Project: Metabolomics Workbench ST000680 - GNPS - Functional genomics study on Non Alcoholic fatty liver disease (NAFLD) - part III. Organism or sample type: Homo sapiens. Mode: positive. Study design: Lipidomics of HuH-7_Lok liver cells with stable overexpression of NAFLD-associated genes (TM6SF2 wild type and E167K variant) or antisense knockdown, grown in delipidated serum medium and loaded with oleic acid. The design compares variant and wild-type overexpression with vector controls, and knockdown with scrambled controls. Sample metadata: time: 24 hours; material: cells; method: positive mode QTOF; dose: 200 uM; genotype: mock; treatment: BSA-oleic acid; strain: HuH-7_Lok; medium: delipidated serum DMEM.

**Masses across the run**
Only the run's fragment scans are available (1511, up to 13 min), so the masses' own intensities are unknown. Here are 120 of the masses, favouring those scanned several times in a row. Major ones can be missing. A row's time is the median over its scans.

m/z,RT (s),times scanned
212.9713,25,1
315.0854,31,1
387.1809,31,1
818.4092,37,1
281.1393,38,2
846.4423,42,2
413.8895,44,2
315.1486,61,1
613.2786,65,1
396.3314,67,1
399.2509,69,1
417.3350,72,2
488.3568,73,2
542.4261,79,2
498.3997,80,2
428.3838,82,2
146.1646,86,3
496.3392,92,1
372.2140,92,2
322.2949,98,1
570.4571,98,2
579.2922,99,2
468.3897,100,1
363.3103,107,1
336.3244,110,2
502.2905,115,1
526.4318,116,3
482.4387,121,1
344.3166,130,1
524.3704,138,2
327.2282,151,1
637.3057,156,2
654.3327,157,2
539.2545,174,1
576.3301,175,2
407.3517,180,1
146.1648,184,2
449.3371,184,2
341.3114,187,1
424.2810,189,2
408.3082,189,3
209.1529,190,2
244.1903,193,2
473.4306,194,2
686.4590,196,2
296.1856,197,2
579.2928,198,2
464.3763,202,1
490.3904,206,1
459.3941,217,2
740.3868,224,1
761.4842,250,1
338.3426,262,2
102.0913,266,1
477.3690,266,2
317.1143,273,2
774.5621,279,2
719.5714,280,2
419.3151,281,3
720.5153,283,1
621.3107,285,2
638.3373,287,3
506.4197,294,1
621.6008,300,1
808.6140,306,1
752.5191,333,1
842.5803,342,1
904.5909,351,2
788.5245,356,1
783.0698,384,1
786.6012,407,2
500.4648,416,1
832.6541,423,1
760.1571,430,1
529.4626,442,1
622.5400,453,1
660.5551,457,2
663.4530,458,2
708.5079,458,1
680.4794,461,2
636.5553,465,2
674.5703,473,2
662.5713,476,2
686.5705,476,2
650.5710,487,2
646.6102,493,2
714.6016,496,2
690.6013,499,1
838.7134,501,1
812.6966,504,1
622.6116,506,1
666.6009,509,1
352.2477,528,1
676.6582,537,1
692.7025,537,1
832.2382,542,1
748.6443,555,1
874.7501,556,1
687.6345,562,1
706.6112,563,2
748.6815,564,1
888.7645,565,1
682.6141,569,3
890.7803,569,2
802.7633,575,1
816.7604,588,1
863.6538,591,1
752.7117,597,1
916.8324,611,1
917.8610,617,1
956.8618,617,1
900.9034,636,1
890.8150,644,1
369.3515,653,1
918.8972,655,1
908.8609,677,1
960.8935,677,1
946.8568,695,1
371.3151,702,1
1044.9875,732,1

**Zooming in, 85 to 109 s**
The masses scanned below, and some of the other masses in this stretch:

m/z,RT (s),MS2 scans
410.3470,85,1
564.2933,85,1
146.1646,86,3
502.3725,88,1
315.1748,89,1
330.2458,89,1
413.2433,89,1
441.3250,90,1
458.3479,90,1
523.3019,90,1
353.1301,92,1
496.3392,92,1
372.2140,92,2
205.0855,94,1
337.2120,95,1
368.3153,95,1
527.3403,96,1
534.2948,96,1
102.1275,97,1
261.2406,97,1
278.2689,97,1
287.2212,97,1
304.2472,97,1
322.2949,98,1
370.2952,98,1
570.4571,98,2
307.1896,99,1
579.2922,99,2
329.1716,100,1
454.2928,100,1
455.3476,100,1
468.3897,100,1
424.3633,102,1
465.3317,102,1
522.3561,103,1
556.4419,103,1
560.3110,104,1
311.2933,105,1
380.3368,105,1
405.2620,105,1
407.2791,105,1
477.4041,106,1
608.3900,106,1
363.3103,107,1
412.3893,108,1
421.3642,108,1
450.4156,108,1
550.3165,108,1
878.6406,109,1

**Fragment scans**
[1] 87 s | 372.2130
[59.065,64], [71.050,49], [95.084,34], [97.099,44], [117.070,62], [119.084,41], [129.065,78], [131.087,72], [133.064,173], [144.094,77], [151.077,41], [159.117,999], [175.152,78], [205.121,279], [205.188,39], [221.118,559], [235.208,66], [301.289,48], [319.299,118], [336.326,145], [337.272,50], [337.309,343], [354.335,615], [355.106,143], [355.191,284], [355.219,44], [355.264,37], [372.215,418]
Small ions: 159.117 C12H15+, 129.065 C5H9N2O2+, 117.070 C9H9+.

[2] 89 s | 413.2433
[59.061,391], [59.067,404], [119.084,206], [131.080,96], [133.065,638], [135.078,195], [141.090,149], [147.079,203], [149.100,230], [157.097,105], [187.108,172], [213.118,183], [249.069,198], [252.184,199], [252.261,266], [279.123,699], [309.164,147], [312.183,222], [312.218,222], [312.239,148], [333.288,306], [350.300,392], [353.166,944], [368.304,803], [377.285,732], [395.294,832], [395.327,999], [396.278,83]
Neutral losses: SO3 to 333.288. Small ions: 157.097 C7H13N2O2+, 59.061 C2H7N2+.

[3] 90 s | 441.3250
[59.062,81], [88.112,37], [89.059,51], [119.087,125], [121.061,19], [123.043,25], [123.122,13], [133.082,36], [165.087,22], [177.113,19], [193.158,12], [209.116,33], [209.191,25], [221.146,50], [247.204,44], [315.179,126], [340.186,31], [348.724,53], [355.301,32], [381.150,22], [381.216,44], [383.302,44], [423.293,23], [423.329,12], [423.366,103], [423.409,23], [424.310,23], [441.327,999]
Small ions: 89.059 C4H9O2+, 88.112 C5H14N+.

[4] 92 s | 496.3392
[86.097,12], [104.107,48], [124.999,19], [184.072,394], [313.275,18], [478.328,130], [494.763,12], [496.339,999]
[M+H]+ of LPC 16:0, C24H50NO7P (rule-based lipid annotation).
Fragment ions:
- 104.107 C5H14NO+
- 184.072 C5H15NO4P+
- 478.328 C24H49NO6P+ (loss of H2O)
- 496.339 C24H51NO7P+ (precursor)

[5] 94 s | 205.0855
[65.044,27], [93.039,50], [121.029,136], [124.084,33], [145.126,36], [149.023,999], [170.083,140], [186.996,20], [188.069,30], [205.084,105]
Best ion formula, uncertain: C12H13O3+. Possibly formed in the source.
Fragment ions:
- 121.029 C7H5O2+ (loss of C5H8O)
- 149.023 C8H5O3+ (loss of C4H8)
- 205.084 C12H13O3+ (precursor)

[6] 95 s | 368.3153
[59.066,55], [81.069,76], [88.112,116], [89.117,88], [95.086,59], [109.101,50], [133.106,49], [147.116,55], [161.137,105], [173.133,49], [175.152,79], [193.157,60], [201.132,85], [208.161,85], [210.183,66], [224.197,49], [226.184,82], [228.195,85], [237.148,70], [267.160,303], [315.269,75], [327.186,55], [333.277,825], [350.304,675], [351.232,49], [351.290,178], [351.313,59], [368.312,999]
Neutral losses: NH3 to 351.290, H2O to 350.304, H2O + NH3 to 333.277. Small ions: 147.116 C11H15+, 109.101 C8H13+, 95.086 C7H11+, 88.112 C5H14N+, 81.069 C6H9+.

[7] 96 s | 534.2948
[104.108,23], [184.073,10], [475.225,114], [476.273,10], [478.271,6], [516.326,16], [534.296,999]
Comes out with scan 4, and together they fit one molecule, C24H50NO7P, as [M+H]+ there and [M+K]+ here. That would make the ion C24H50KNO7P+.

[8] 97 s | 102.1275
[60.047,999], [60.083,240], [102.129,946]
Best ion formula, uncertain: C6H16N+.

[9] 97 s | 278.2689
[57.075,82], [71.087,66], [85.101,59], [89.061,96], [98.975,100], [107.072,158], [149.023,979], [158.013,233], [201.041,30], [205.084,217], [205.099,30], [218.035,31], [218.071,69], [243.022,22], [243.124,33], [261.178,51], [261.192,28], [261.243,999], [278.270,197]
Neutral losses: NH3 to 261.243.

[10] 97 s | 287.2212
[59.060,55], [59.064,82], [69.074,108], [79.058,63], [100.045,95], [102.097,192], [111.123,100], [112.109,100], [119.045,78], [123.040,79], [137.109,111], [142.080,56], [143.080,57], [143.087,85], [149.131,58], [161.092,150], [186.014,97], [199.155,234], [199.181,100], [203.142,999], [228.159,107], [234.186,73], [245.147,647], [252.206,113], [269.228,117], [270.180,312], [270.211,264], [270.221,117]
Best ion formula, uncertain: C16H31O4+.

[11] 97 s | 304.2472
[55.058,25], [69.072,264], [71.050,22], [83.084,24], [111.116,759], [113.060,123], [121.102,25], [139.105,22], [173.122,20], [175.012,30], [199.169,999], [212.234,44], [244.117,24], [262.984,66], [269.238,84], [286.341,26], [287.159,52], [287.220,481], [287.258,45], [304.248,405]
Best ion formula, uncertain: C16H34NO4+. Another ion of the same compound would help confirm this.
Fragment ions:
- 111.116 C8H15+ (loss of C8H19NO4)
- 113.060 C6H9O2+
- 199.169 C12H23O2+ (loss of C4H11NO2)
- 287.220 C16H31O4+ (loss of NH3)
- 304.248 C16H34NO4+ (precursor)

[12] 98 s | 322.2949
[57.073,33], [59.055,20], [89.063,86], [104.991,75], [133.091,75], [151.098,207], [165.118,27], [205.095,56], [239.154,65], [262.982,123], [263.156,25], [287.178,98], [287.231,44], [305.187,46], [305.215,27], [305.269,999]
Best ion formula, uncertain: C17H40NO4+. The call may need more than this one scan.
Fragment ions:
- 305.269 C17H37O4+ (loss of NH3)
Chance of each structure for C17H36O4 [M+NH4]+:
- 2-[2-(2-undecoxyethoxy)ethoxy]ethanol, CCCCCCCCCCCOCCOCCOCCO 0.44
- something else 0.56

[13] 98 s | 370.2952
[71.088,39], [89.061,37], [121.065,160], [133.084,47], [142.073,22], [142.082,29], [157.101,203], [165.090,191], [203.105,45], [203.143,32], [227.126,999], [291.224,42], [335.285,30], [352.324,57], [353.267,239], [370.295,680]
The ion is C21H40NO4+. This scan alone may not settle the call.

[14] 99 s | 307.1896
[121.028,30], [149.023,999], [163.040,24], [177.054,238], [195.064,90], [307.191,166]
Tentatively 2-O-(3-methylbutyl) 1-O-pentyl benzene-1,2-dicarboxylate, CCCCCOC(=O)c1ccccc1C(=O)OCCC(C)C or a related isomer (C18H26O4, [M+H]+). Likely class: Benzene and substituted derivatives.
Fragment ions:
- 149.023 C8H5O3+ (loss of C10H22O)
- 177.054 C10H9O3+ (loss of C8H18O)
- 307.191 C18H27O4+ (precursor)

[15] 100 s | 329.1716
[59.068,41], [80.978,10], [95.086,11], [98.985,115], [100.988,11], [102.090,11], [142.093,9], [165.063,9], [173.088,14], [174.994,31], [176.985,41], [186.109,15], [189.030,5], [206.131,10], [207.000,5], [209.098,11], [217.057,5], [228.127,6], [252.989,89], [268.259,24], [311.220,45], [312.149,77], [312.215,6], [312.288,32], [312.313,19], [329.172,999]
Elutes with scan 14, and together they fit one molecule, C18H26O4, as [M+H]+ there and [M+Na]+ here. The ion is then C18H26NaO4+.

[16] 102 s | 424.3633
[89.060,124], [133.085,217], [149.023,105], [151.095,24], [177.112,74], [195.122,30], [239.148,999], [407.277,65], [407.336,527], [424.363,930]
Likely Laureth-5, CCCCCCCCCCCCOCCOCCOCCOCCOCCO or a close isomer (C22H46O6, [M+NH4]+).
Fragment ions:
- 239.148 C10H23O6+ (loss of C12H27N)
- 407.336 C22H47O6+ (loss of NH3)
- 424.363 C22H50NO6+ (precursor)

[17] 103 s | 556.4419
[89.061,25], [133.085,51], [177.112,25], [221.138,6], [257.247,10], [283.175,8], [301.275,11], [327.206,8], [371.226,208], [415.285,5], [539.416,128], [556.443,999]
Likely Octaethylene glycol monododecyl ether, CCCCCCCCCCCCOCCOCCOCCOCCOCCOCCOCCOCCO or a close isomer (C28H58O9, [M+NH4]+). Likely class: Organooxygen compounds.
Fragment ions:
- 177.112 C8H17O4+
- 257.247 C16H33O2+
- 371.226 C16H35O9+ (loss of C12H27N)
- 539.416 C28H59O9+ (loss of NH3)
- 556.443 C28H62NO9+ (precursor)

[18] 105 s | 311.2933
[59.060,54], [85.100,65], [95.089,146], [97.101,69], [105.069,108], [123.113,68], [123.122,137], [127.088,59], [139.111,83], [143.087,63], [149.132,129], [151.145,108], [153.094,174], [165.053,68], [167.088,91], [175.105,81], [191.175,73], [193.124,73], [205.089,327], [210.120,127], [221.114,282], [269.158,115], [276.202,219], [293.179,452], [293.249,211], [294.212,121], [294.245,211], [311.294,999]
Best ion formula, uncertain: C20H39O2+.

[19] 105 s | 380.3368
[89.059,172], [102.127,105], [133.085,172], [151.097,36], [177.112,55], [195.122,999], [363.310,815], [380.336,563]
Likely 3,6,9,12-Tetraoxatetracosan-1-ol, CCCCCCCCCCCCOCCOCCOCCOCCO or a close isomer (C20H42O5, [M+NH4]+).
Fragment ions:
- 195.122 C8H19O5+ (loss of C12H27N)
- 363.310 C20H43O5+ (loss of NH3)
- 380.336 C20H46NO5+ (precursor)

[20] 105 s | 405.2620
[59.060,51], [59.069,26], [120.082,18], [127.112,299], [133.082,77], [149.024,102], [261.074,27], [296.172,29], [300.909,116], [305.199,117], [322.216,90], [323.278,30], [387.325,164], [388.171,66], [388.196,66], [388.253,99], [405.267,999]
Small ions: 127.112 C8H15O+, 120.082 C8H10N+, 59.060 C2H7N2+.

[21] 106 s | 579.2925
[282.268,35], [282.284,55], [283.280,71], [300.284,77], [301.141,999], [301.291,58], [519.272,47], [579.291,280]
The ion is C32H44NaO8+. This scan alone may not settle the call.
Fragment ions:
- 519.272 C30H40NaO6+ (loss of C2H4O2)
- 579.291 C32H44NaO8+ (precursor)

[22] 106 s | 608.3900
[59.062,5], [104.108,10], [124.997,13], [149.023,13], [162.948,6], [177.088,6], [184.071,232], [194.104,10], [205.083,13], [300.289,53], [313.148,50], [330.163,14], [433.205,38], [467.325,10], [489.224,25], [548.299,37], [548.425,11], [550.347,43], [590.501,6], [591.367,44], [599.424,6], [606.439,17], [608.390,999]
Best ion formula, uncertain: C30H59NO9P+.

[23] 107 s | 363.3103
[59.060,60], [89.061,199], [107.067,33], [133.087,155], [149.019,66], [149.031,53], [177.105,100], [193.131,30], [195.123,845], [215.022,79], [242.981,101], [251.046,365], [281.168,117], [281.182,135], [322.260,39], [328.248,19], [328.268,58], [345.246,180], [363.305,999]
Comes out with scan 19, and together they fit one molecule, C20H42O5, as [M+NH4]+ there and [M+H]+ here. Without that clue: Small ions: 133.087 C6H13O3+, 89.061 C4H9O2+, 59.060 C2H7N2+.

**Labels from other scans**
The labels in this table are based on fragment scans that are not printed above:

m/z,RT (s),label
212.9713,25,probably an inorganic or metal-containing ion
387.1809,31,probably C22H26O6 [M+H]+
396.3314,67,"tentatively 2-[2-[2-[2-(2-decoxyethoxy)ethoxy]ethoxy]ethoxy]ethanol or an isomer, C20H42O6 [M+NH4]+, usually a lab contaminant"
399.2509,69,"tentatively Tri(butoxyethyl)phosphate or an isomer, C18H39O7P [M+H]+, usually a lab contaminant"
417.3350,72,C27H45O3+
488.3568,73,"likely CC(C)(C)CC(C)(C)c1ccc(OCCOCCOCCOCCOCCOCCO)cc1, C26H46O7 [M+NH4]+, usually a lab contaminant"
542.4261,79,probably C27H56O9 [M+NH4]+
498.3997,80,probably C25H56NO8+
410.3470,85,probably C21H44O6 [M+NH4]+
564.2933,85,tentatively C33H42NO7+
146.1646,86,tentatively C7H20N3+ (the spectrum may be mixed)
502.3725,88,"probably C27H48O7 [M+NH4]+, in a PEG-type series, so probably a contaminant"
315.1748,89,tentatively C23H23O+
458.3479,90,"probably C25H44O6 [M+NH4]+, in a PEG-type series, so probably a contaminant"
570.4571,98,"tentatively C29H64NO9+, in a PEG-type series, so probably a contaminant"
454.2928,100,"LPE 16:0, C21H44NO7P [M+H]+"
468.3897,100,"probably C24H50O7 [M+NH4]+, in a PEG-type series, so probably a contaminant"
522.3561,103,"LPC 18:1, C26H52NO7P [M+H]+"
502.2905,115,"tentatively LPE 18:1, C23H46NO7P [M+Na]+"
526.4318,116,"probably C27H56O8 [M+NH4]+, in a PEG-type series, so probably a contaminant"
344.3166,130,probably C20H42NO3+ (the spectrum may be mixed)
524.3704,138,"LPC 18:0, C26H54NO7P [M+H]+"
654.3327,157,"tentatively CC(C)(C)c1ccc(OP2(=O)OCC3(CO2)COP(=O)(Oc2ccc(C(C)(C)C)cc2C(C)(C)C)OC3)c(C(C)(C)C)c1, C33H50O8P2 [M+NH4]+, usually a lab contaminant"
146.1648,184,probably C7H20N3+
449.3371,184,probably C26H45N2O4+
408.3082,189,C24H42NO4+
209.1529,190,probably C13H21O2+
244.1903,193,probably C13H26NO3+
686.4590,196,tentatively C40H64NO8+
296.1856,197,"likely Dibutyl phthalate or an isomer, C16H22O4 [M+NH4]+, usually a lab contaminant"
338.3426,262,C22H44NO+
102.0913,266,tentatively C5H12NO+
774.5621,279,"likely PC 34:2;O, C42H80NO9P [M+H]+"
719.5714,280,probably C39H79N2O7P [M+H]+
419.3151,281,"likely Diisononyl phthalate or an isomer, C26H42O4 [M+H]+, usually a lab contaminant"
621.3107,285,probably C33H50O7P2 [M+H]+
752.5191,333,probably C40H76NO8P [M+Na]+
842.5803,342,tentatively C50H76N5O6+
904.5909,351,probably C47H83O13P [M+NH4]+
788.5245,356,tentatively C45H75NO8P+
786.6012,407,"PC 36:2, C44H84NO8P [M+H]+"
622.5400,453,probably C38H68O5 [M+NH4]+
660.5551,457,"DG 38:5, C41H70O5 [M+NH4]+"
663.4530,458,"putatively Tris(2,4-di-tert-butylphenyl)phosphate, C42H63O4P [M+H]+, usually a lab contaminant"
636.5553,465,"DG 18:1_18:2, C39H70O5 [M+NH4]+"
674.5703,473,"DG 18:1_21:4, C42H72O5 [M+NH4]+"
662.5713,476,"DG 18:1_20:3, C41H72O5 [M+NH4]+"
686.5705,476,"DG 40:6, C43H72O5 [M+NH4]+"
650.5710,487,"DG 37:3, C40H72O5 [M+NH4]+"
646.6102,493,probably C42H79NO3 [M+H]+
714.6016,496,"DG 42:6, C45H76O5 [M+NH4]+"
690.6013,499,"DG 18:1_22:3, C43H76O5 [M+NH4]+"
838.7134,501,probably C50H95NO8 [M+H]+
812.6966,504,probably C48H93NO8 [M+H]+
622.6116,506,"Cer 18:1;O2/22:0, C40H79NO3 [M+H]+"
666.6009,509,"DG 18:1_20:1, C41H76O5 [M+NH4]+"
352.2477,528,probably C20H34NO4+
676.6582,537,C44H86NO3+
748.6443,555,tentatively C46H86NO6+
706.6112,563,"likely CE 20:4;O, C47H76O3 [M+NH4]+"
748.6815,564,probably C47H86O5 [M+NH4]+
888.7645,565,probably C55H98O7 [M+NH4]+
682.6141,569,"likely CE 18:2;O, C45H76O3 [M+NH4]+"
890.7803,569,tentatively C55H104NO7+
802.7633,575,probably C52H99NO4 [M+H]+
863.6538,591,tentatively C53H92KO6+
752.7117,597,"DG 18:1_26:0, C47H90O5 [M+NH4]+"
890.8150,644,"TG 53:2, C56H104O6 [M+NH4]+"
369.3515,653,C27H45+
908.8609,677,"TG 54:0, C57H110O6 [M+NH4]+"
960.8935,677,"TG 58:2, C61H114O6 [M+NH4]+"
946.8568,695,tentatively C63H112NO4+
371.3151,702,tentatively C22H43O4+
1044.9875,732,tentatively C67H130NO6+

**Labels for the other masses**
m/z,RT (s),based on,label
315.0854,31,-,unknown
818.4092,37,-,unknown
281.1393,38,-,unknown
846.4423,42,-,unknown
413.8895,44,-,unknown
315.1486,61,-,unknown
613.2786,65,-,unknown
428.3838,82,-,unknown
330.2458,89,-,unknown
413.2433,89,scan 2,unknown
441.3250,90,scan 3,unknown
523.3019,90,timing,"probably [M+K]+ of the molecule that gives 502.3725 (C27H48O7), in a PEG-type series, so probably a contaminant"
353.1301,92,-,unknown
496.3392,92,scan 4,"LPC 16:0, C24H50NO7P [M+H]+"
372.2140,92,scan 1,unknown
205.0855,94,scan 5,tentatively C12H13O3+
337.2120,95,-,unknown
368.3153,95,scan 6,unknown
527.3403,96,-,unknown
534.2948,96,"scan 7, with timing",probably [M+K]+ of the molecule that gives 496.3392 (LPC 16:0)
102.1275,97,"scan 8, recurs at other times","tentatively C6H16N+ (perhaps background, or a peak's tail)"
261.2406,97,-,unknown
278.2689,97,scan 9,unknown
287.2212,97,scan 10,tentatively C16H31O4+
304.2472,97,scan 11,tentatively C16H34NO4+
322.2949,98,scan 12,tentatively C17H40NO4+
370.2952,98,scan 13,"probably C21H40NO4+, in a PEG-type series, so probably a contaminant"
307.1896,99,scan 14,"tentatively 2-O-(3-methylbutyl) 1-O-pentyl benzene-1,2-dicarboxylate or an isomer, C18H26O4 [M+H]+, usually a lab contaminant"
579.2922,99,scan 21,probably C32H44NaO8+
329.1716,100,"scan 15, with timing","probably [M+Na]+ of the molecule that gives 307.1896 (C18H26O4), usually a lab contaminant"
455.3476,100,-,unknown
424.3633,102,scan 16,"likely Laureth-5 or an isomer, C22H46O6 [M+NH4]+, usually a lab contaminant"
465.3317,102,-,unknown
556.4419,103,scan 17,"likely Octaethylene glycol monododecyl ether or an isomer, C28H58O9 [M+NH4]+, usually a lab contaminant"
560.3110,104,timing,probably [M+K]+ of the molecule that gives 522.3561 (LPC 18:1)
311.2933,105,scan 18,tentatively C20H39O2+
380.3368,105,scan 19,"likely 3,6,9,12-Tetraoxatetracosan-1-ol or an isomer, C20H42O5 [M+NH4]+, usually a lab contaminant"
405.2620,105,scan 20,unknown
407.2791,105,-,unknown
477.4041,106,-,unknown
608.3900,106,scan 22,tentatively C30H59NO9P+
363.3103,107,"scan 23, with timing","probably [M+H]+ of the molecule that gives 380.3368 (likely 3,6,9,12-Tetraoxatetracosan-1-ol or an isomer), usually a lab contaminant"
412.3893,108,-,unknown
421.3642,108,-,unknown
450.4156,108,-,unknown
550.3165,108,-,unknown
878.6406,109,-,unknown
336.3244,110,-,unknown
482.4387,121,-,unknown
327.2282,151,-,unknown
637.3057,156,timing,"probably [M+H]+ of the molecule that gives 654.3327 (C33H50O8P2), usually a lab contaminant"
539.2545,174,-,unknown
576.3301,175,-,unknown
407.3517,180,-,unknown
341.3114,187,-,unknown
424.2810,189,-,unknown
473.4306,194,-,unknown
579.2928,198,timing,"probably [2M+Na]+ of the molecule that gives 296.1856 (likely Dibutyl phthalate or an isomer), usually a lab contaminant"
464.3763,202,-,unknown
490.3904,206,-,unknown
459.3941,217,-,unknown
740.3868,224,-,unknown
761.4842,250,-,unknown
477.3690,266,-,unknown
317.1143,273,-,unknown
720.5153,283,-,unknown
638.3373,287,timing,probably [M+NH4]+ of the molecule that gives 621.3107 (C33H50O7P2)
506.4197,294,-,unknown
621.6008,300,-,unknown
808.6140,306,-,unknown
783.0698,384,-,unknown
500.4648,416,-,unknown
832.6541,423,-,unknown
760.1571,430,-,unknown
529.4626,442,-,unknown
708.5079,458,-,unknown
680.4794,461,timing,"probably [M+NH4]+ of the molecule that gives 663.4530 (putatively Tris(2,4-di-tert-butylphenyl)phosphate), usually a lab contaminant"
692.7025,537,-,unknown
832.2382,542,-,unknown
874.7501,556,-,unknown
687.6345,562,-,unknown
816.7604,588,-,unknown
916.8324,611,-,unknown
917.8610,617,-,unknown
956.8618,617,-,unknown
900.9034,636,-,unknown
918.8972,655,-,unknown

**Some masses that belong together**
- At 88 s, 2 masses probably come from one molecule, C27H48O7, in a PEG-type series, so probably a contaminant: 502.3725 [M+NH4]+ and 523.3019 [M+K]+.
- At 92 s, 2 masses probably come from one molecule, LPC 16:0 (C24H50NO7P): 496.3392 [M+H]+ and 534.2948 [M+K]+.
- At 99 s, 2 masses probably come from one molecule, tentatively 2-O-(3-methylbutyl) 1-O-pentyl benzene-1,2-dicarboxylate or an isomer (C18H26O4), usually a lab contaminant: 307.1896 [M+H]+ and 329.1716 [M+Na]+.
- At 103 s, 2 masses probably come from one molecule, LPC 18:1 (C26H52NO7P): 522.3561 [M+H]+ and 560.3110 [M+K]+.
- At 105 s, 2 masses probably come from one molecule, likely 3,6,9,12-Tetraoxatetracosan-1-ol or an isomer (C20H42O5), usually a lab contaminant: 380.3368 [M+NH4]+ and 363.3103 [M+H]+.
- At 157 s, 2 masses probably come from one molecule, tentatively CC(C)(C)c1ccc(OP2(=O)OCC3(CO2)COP(=O)(Oc2ccc(C(C)(C)C)cc2C(C)(C)C)OC3)c(C(C)(C)C)c1 (C33H50O8P2), usually a lab contaminant: 654.3327 [M+NH4]+ and 637.3057 [M+H]+.
- At 197 s, 2 masses probably come from one molecule, likely Dibutyl phthalate or an isomer (C16H22O4), usually a lab contaminant: 296.1856 [M+NH4]+ and 579.2928 [2M+Na]+.
- At 285 s, 2 masses probably come from one molecule, C33H50O7P2: 621.3107 [M+H]+ and 638.3373 [M+NH4]+.
- At 458 s, 2 masses probably come from one molecule, putatively Tris(2,4-di-tert-butylphenyl)phosphate (C42H63O4P), usually a lab contaminant: 663.4530 [M+H]+ and 680.4794 [M+NH4]+.